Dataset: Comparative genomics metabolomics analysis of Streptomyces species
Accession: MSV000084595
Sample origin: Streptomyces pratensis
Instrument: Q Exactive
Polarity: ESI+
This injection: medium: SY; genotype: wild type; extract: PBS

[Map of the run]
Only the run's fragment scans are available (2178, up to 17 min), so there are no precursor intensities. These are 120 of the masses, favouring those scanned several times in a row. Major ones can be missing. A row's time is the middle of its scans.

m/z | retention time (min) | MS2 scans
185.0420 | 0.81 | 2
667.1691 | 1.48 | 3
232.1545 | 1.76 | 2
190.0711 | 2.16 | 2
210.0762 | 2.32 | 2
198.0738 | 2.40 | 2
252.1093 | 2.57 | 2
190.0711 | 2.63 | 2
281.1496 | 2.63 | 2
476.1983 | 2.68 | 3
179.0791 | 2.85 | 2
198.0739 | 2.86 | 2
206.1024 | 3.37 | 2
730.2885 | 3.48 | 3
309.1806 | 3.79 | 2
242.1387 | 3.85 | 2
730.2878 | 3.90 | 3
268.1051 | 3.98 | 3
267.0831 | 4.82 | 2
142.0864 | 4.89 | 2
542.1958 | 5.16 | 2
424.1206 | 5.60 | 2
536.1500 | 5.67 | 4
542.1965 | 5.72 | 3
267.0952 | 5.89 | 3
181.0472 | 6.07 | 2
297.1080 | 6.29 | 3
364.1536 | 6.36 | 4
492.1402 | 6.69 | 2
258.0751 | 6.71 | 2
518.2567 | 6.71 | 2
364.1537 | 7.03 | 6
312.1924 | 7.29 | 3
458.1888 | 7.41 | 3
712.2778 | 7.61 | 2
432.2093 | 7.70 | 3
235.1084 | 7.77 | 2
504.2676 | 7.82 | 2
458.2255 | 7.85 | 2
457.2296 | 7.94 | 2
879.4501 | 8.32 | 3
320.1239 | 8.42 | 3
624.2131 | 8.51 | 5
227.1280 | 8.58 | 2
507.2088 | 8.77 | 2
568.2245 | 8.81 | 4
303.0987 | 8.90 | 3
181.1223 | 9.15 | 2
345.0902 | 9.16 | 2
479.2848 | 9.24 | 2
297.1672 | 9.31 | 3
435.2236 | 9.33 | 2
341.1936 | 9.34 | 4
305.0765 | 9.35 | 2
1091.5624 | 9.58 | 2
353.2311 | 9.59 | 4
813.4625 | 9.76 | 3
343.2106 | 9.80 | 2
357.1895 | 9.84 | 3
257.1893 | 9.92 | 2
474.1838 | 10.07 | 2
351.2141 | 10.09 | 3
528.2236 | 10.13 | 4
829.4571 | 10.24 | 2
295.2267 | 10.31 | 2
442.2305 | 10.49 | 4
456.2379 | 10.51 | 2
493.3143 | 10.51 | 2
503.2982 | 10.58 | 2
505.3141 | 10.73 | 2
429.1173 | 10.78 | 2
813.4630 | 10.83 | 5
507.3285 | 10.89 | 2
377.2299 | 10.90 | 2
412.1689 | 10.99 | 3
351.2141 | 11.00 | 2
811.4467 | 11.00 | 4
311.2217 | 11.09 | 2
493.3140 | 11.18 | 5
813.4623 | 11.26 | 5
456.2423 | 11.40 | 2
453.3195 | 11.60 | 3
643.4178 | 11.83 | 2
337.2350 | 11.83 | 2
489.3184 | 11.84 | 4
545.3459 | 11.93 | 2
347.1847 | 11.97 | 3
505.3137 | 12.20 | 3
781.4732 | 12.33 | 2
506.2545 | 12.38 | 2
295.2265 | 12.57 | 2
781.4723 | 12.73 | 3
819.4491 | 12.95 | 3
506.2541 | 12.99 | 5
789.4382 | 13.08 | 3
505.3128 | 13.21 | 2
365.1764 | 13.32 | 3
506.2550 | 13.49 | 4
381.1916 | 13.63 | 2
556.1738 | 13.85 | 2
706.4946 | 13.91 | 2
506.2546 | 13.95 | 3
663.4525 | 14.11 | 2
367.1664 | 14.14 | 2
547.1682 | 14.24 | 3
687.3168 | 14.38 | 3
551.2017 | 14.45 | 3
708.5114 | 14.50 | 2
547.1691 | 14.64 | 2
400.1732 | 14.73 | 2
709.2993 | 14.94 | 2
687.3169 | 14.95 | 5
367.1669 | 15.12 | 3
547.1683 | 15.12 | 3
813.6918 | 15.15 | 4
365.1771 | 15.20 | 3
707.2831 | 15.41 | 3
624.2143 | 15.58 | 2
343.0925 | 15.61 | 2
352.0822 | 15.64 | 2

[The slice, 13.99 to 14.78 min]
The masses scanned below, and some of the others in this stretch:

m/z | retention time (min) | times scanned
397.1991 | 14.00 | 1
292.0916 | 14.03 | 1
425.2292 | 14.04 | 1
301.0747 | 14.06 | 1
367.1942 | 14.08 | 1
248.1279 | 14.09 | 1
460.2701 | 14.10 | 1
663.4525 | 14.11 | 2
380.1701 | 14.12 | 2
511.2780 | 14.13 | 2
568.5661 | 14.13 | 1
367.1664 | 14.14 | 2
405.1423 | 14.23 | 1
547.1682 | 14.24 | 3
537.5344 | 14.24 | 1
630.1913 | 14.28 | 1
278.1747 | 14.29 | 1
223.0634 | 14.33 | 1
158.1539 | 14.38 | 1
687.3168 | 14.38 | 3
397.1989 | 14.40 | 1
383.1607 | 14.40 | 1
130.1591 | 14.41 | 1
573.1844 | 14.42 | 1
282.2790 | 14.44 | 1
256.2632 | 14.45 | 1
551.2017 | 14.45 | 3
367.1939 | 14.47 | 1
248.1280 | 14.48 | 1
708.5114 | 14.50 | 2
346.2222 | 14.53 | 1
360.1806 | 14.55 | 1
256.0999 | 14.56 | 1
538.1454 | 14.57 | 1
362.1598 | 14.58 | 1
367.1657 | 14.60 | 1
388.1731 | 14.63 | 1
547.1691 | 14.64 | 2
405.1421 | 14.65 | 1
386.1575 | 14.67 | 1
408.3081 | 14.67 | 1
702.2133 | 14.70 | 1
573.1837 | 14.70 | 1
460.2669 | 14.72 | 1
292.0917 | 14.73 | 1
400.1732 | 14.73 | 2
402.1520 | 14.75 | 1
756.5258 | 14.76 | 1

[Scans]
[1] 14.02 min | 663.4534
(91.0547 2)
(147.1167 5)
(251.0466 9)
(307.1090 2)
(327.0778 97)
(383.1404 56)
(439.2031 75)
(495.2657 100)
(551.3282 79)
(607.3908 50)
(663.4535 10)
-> Neutral losses: C4H8 to 607.3908. Formula candidates: C42H64O4P+, score 0.72. The first would be C42H63O4P as [M+H]+. Under C42H64O4P+: fragment formulas: 607.3908 C38H56O4P+, 551.3282 C34H48O4P+, 495.2657 C30H40O4P+, 439.2031 C26H32O4P+, 383.1404 C22H24O4P+, 327.0778 C18H16O4P+, 251.0466 C12H12O4P+, 147.1167 C11H15+. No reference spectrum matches.

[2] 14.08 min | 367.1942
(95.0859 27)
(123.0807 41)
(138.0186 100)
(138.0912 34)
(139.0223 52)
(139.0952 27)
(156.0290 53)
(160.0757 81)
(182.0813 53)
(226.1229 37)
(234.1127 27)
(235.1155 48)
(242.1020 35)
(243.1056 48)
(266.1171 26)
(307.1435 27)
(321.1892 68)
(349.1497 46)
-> Neutral losses: CH2O2 to 321.1892. Small ions: 138.0912 C8H12NO+, 123.0807 C8H11O+, 95.0859 C7H11+. No confident formula. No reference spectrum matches.

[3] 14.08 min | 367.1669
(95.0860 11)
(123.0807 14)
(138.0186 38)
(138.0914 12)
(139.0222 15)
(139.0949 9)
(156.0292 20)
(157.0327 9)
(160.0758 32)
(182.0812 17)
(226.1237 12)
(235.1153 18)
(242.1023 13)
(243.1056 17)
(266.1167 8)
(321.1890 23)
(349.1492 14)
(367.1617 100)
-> Small ions: 138.0914 C8H12NO+, 123.0807 C8H11O+, 95.0860 C7H11+. No confident formula. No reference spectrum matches.

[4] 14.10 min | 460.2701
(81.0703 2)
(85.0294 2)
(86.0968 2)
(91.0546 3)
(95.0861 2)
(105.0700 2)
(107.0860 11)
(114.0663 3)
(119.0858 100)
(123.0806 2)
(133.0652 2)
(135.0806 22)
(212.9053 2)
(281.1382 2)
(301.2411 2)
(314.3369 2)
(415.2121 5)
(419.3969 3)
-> Best ion formula, uncertain: C25H35N5NaO2+. This scan alone may not settle the call. Estimated probability 0.69.
Peak assignments:
- 415.2121 C23H28N4NaO2+
- 135.0806 C9H11O+
- 119.0858 C9H11+
- 107.0860 C8H11+

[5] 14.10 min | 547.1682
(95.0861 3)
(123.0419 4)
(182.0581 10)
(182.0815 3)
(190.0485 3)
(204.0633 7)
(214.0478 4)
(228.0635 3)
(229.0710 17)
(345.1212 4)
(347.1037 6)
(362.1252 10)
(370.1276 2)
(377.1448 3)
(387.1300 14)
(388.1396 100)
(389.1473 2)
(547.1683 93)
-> Formula candidates: C27H28N2NaO9+, score 0.09. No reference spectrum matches.

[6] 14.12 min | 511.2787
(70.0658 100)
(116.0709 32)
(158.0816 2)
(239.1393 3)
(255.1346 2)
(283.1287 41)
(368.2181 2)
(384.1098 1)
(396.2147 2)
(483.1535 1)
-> Best ion formula, uncertain: C29H39N2O6+. This scan alone may not settle the call. Estimated probability 0.55.
Peak assignments:
- 283.1287 C13H19N2O5+
- 116.0709 C5H10NO2+
- 70.0658 C4H8N+

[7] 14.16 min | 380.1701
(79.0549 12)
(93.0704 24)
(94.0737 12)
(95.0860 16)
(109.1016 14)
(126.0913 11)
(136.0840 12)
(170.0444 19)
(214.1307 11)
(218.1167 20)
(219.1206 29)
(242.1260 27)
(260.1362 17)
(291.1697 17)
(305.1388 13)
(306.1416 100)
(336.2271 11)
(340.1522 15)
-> Best ion formula, uncertain: C19H26NO7+.

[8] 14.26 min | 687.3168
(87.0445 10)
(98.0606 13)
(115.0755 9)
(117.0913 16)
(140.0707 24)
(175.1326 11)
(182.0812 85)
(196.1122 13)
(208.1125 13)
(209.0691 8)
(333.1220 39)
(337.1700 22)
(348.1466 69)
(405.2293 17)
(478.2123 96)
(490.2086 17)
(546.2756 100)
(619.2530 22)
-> Small ions: 140.0707 C7H10NO2+, 117.0913 C6H13O2+, 115.0755 C6H11O2+, 98.0606 C5H8NO+, 87.0445 C4H7O2+. No confident formula. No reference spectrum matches.

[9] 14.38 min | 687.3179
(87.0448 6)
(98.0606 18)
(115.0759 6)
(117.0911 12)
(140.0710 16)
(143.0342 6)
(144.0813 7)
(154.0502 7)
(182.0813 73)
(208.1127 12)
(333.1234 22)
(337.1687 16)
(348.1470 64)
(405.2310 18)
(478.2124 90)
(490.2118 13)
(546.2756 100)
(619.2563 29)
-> Neutral losses: C5H8 to 619.2563. Small ions: 154.0502 C7H8NO3+, 144.0813 C10H10N+, 143.0342 C6H7O4+, 140.0710 C7H10NO2+, 117.0911 C6H13O2+, 115.0759 C6H11O2+, 98.0606 C5H8NO+. No confident formula. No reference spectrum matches.

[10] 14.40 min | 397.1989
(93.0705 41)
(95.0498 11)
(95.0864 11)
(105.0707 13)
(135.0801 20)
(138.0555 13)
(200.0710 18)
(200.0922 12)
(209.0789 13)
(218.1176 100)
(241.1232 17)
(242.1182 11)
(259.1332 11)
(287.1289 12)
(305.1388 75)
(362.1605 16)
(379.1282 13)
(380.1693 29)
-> Small ions: 138.0555 C7H8NO2+, 95.0498 C6H7O+, 93.0705 C7H9+. No confident formula. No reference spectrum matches.

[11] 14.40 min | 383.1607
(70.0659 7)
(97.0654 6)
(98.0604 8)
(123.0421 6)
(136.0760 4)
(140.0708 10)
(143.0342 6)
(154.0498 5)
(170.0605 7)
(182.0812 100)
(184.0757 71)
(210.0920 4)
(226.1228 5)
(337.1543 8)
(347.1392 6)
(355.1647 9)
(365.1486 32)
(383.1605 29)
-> Small ions: 143.0342 C6H7O4+, 140.0708 C7H10NO2+, 98.0604 C5H8NO+, 97.0654 C6H9O+. No confident formula. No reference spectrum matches.

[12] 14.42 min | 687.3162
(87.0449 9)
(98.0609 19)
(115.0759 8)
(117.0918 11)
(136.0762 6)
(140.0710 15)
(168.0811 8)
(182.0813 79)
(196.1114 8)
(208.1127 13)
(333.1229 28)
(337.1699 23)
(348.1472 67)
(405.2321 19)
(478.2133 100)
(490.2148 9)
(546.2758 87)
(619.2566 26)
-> Small ions: 140.0710 C7H10NO2+, 136.0762 C8H10NO+, 117.0918 C6H13O2+, 115.0759 C6H11O2+. No confident formula. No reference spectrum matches.

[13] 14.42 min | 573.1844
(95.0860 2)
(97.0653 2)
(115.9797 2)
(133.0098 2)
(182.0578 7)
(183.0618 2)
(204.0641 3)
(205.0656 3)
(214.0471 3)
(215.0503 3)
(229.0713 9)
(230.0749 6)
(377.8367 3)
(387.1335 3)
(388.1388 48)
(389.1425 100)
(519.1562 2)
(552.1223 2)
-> Formula candidates: C29H30N2NaO9+, score 0.35. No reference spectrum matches.

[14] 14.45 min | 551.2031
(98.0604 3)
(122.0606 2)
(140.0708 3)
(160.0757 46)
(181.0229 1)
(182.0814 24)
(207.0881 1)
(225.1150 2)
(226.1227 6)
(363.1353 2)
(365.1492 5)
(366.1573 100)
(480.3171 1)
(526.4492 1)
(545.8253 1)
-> Formula candidates: C29H31N2O9+, score 0.13. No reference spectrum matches.

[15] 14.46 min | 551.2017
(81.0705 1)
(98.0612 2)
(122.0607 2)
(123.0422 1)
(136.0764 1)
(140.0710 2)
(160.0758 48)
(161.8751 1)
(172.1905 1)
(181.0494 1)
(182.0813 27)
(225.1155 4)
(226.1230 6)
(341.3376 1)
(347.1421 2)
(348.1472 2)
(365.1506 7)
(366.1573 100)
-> Formula candidates: C29H31N2O9+, score 0.12. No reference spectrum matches.

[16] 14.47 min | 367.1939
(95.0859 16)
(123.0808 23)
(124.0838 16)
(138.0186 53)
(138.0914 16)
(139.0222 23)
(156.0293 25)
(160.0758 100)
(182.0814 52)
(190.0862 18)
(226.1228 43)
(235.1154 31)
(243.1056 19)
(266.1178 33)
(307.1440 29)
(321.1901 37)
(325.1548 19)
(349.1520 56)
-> Neutral losses: CH2O2 to 321.1901. Small ions: 156.0293 C6H6NO4+, 138.0914 C8H12NO+, 123.0808 C8H11O+, 95.0859 C7H11+. No confident formula. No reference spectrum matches.

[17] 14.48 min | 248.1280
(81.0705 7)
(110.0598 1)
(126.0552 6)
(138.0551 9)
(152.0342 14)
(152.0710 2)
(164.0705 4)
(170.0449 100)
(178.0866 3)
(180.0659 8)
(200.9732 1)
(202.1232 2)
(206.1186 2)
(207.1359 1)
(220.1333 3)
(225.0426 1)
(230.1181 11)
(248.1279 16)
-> The ion is C14H18NO3+. Much of the strong signal is not assigned to this ion.

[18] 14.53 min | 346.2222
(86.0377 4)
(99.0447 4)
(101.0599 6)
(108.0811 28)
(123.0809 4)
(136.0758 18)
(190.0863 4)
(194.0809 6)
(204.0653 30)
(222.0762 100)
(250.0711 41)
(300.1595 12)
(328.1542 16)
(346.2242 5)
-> Small ions: 136.0758 C8H10NO+, 108.0811 C7H10N+, 101.0599 C5H9O2+. Possible markers: 136.0758 (tyrosine immonium). No confident formula. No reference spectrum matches.

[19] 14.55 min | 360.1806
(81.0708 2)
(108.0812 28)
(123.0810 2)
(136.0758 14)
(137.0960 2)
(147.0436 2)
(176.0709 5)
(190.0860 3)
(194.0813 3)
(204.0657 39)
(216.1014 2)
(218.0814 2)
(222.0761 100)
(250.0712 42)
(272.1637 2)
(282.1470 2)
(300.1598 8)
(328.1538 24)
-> C20H26NO5+; most likely C20H25NO5 as [M+H]+. No structure assigned. Estimated probability 0.87.
Peak assignments:
- 328.1538 C19H22NO4+
- 300.1598 C18H22NO3+
- 250.0712 C12H12NO5+
- 222.0761 C11H12NO4+
- 204.0657 C11H10NO3+
- 176.0709 C10H10NO2+
- 136.0758 C8H10NO+
- 108.0812 C7H10N+

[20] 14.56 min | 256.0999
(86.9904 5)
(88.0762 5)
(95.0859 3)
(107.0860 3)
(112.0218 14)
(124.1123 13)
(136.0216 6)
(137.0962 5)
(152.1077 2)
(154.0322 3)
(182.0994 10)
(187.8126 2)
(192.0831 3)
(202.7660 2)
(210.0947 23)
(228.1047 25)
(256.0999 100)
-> Best ion formula, uncertain: C12H18NO3S+. Estimated probability 0.83.
Peak assignments:
- 256.0999 C12H18NO3S+ (precursor)
- 210.0947 C11H16NOS+
- 182.0994 C10H16NS+
- 154.0322 C7H8NOS+
- 152.1077 C9H14NO+
- 137.0962 C9H13O+
- 136.0216 C7H6NS+
- 124.1123 C8H14N+
- 112.0218 C5H6NS+
- 107.0860 C8H11+
- 95.0859 C7H11+
- 88.0762 C4H10NO+
- 86.9904 C3H3OS+

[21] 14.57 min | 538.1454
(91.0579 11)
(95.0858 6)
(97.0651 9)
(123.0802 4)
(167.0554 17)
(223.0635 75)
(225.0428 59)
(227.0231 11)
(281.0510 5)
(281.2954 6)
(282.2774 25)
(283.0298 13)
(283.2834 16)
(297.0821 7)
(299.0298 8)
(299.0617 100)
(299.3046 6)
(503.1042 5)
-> Reads as siloxane background ion. Estimated probability 0.95.

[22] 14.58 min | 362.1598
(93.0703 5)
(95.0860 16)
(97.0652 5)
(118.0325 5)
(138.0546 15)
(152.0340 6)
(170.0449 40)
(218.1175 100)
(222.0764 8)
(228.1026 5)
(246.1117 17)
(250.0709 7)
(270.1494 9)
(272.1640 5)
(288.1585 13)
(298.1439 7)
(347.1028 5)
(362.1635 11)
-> C19H24NO6+; most likely C19H23NO6 as [M+H]+. No structure assigned. Estimated probability 0.86.
Peak assignments:
- 362.1635 C19H24NO6+ (precursor)
- 298.1439 C18H20NO3+
- 270.1494 C17H20NO2+
- 250.0709 C12H12NO5+
- 228.1026 C14H14NO2+
- 222.0764 C11H12NO4+
- 218.1175 C13H16NO2+
- 170.0449 C7H8NO4+
- 152.0340 C7H6NO3+
- 138.0546 C7H8NO2+
- 97.0652 C6H9O+
- 95.0860 C7H11+
- 93.0703 C7H9+

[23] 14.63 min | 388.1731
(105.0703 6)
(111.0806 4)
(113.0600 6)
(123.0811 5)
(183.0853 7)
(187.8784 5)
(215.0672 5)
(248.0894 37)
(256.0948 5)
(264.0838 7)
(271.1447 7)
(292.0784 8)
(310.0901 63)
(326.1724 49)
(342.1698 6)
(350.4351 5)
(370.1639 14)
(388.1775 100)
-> Neutral losses: H2O to 370.1639. Small ions: 123.0811 C8H11O+, 113.0600 C6H9O2+, 111.0806 C7H11O+, 105.0703 C8H9+. No confident formula. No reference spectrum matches.

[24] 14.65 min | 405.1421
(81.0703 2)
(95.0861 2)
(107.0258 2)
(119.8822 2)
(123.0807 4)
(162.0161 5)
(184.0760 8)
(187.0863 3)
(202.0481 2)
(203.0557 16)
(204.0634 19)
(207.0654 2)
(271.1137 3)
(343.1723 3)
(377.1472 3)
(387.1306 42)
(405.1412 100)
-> C21H22N2NaO5+; most likely C21H22N2O5 as [M+Na]+. No structure assigned. Estimated probability 0.74.
Peak assignments:
- 405.1412 C21H22N2NaO5+ (precursor)
- 377.1472 C20H22N2NaO4+
- 207.0654 C11H11O4+
- 204.0634 C9H11NNaO3+
- 203.0557 C9H10NNaO3+•
- 202.0481 C9H9NNaO3+
- 187.0863 C11H11N2O+
- 184.0760 C12H10NO+
- 162.0161 C6H5NNaO3+
- 123.0807 C8H11O+
- 95.0861 C7H11+
- 81.0703 C6H9+

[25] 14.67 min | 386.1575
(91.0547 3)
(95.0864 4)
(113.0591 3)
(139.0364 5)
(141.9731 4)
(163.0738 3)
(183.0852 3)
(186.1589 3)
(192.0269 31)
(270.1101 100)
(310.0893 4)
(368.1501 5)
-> Best ion formula, uncertain: C19H25NNaO6+. Another ion of the same compound would help confirm this. Estimated probability 0.89.
Peak assignments:
- 270.1101 C14H17NNaO3+
- 192.0269 C7H7NNaO4+
- 139.0364 C5H8NaO3+
- 95.0864 C7H11+

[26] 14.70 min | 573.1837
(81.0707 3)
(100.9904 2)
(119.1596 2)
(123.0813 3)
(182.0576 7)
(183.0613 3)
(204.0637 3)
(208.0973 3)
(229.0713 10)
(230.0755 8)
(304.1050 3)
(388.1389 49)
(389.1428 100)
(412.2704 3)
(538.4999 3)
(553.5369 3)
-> Formula candidates: C29H30N2NaO9+, score 0.13. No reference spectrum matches.

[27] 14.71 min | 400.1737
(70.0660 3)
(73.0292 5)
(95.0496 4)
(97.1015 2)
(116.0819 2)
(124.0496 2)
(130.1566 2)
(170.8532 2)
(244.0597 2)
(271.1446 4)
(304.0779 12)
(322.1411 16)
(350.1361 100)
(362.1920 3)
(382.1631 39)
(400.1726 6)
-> Neutral losses: H2O to 382.1631. Formula candidates: C15H31NO9P+, score 0.73; C20H27NNaO6+, score 0.11. The first would be C15H30NO9P as [M+H]+. Under C15H31NO9P+: fragments: 382.1631 C15H29NO8P+, 350.1361 C14H25NO7P+, 322.1411 C13H25NO6P+, 95.0496 C6H7O+, 73.0292 C3H5O2+. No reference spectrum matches.

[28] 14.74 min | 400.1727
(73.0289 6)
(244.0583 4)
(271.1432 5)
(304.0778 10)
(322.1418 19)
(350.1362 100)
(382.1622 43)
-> Neutral losses: H2O to 382.1622. Small ions: 73.0289 C3H5O2+. Formula candidates: C17H26N3O8+, score 0.13. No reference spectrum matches.

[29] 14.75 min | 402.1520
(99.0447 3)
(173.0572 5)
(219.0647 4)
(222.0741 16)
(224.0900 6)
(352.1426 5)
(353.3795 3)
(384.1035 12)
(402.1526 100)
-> Best ion formula, uncertain: C19H25NNaO7+. Another ion of the same compound would help confirm this. Estimated probability 0.68.
Peak assignments:
- 402.1526 C19H25NNaO7+ (precursor)
- 224.0900 C9H15NNaO4+
- 222.0741 C9H13NNaO4+
- 219.0647 C12H11O4+
- 173.0572 C9H10NaO2+
- 99.0447 C5H7O2+

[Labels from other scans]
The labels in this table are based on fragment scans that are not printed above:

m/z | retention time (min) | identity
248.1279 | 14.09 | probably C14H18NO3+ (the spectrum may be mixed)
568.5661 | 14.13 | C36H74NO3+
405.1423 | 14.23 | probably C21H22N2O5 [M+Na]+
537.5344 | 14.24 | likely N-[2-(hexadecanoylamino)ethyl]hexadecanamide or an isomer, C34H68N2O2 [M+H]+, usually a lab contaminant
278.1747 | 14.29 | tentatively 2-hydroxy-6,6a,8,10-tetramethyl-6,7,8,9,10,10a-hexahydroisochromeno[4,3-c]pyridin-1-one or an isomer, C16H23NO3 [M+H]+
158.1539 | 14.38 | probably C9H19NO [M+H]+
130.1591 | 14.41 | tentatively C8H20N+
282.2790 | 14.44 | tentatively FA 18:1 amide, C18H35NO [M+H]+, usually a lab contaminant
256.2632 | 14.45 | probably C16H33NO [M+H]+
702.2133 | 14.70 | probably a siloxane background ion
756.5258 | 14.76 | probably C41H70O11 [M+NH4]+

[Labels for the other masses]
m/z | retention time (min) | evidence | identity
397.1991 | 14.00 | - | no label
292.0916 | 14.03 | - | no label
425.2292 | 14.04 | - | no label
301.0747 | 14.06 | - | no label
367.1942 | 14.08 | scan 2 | no label
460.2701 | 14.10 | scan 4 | tentatively C25H35N5NaO2+
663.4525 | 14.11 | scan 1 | no label
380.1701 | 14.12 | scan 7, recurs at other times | tentatively C19H26NO7+ (perhaps background, or a peak's tail)
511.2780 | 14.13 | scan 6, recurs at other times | tentatively C29H39N2O6+ (perhaps background, or a peak's tail)
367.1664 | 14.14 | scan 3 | no label
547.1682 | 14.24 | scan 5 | no label
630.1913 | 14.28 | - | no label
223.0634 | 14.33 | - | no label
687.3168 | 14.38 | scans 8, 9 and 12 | no label
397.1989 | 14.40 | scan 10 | no label
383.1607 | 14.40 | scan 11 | no label
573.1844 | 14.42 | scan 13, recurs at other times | no label (perhaps background, or a peak's tail)
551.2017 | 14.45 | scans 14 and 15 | no label
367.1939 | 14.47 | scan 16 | no label
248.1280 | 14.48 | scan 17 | probably C14H18NO3+ (the spectrum may be mixed)
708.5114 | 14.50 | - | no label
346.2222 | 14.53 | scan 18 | no label
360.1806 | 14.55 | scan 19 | probably C20H25NO5 [M+H]+
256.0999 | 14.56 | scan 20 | tentatively C12H18NO3S+
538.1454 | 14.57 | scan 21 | probably a siloxane background ion
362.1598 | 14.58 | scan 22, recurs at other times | probably C19H23NO6 [M+H]+ (perhaps background, or a peak's tail)
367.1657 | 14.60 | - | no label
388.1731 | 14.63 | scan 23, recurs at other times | no label (perhaps background, or a peak's tail)
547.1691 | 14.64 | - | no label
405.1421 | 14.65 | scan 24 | probably C21H22N2O5 [M+Na]+
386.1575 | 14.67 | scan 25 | tentatively C19H25NNaO6+
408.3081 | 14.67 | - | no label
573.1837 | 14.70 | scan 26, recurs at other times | no label (perhaps background, or a peak's tail)
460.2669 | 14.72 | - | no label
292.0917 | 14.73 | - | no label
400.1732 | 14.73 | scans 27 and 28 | no label
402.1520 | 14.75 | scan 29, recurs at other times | tentatively C19H25NNaO7+ (perhaps background, or a peak's tail)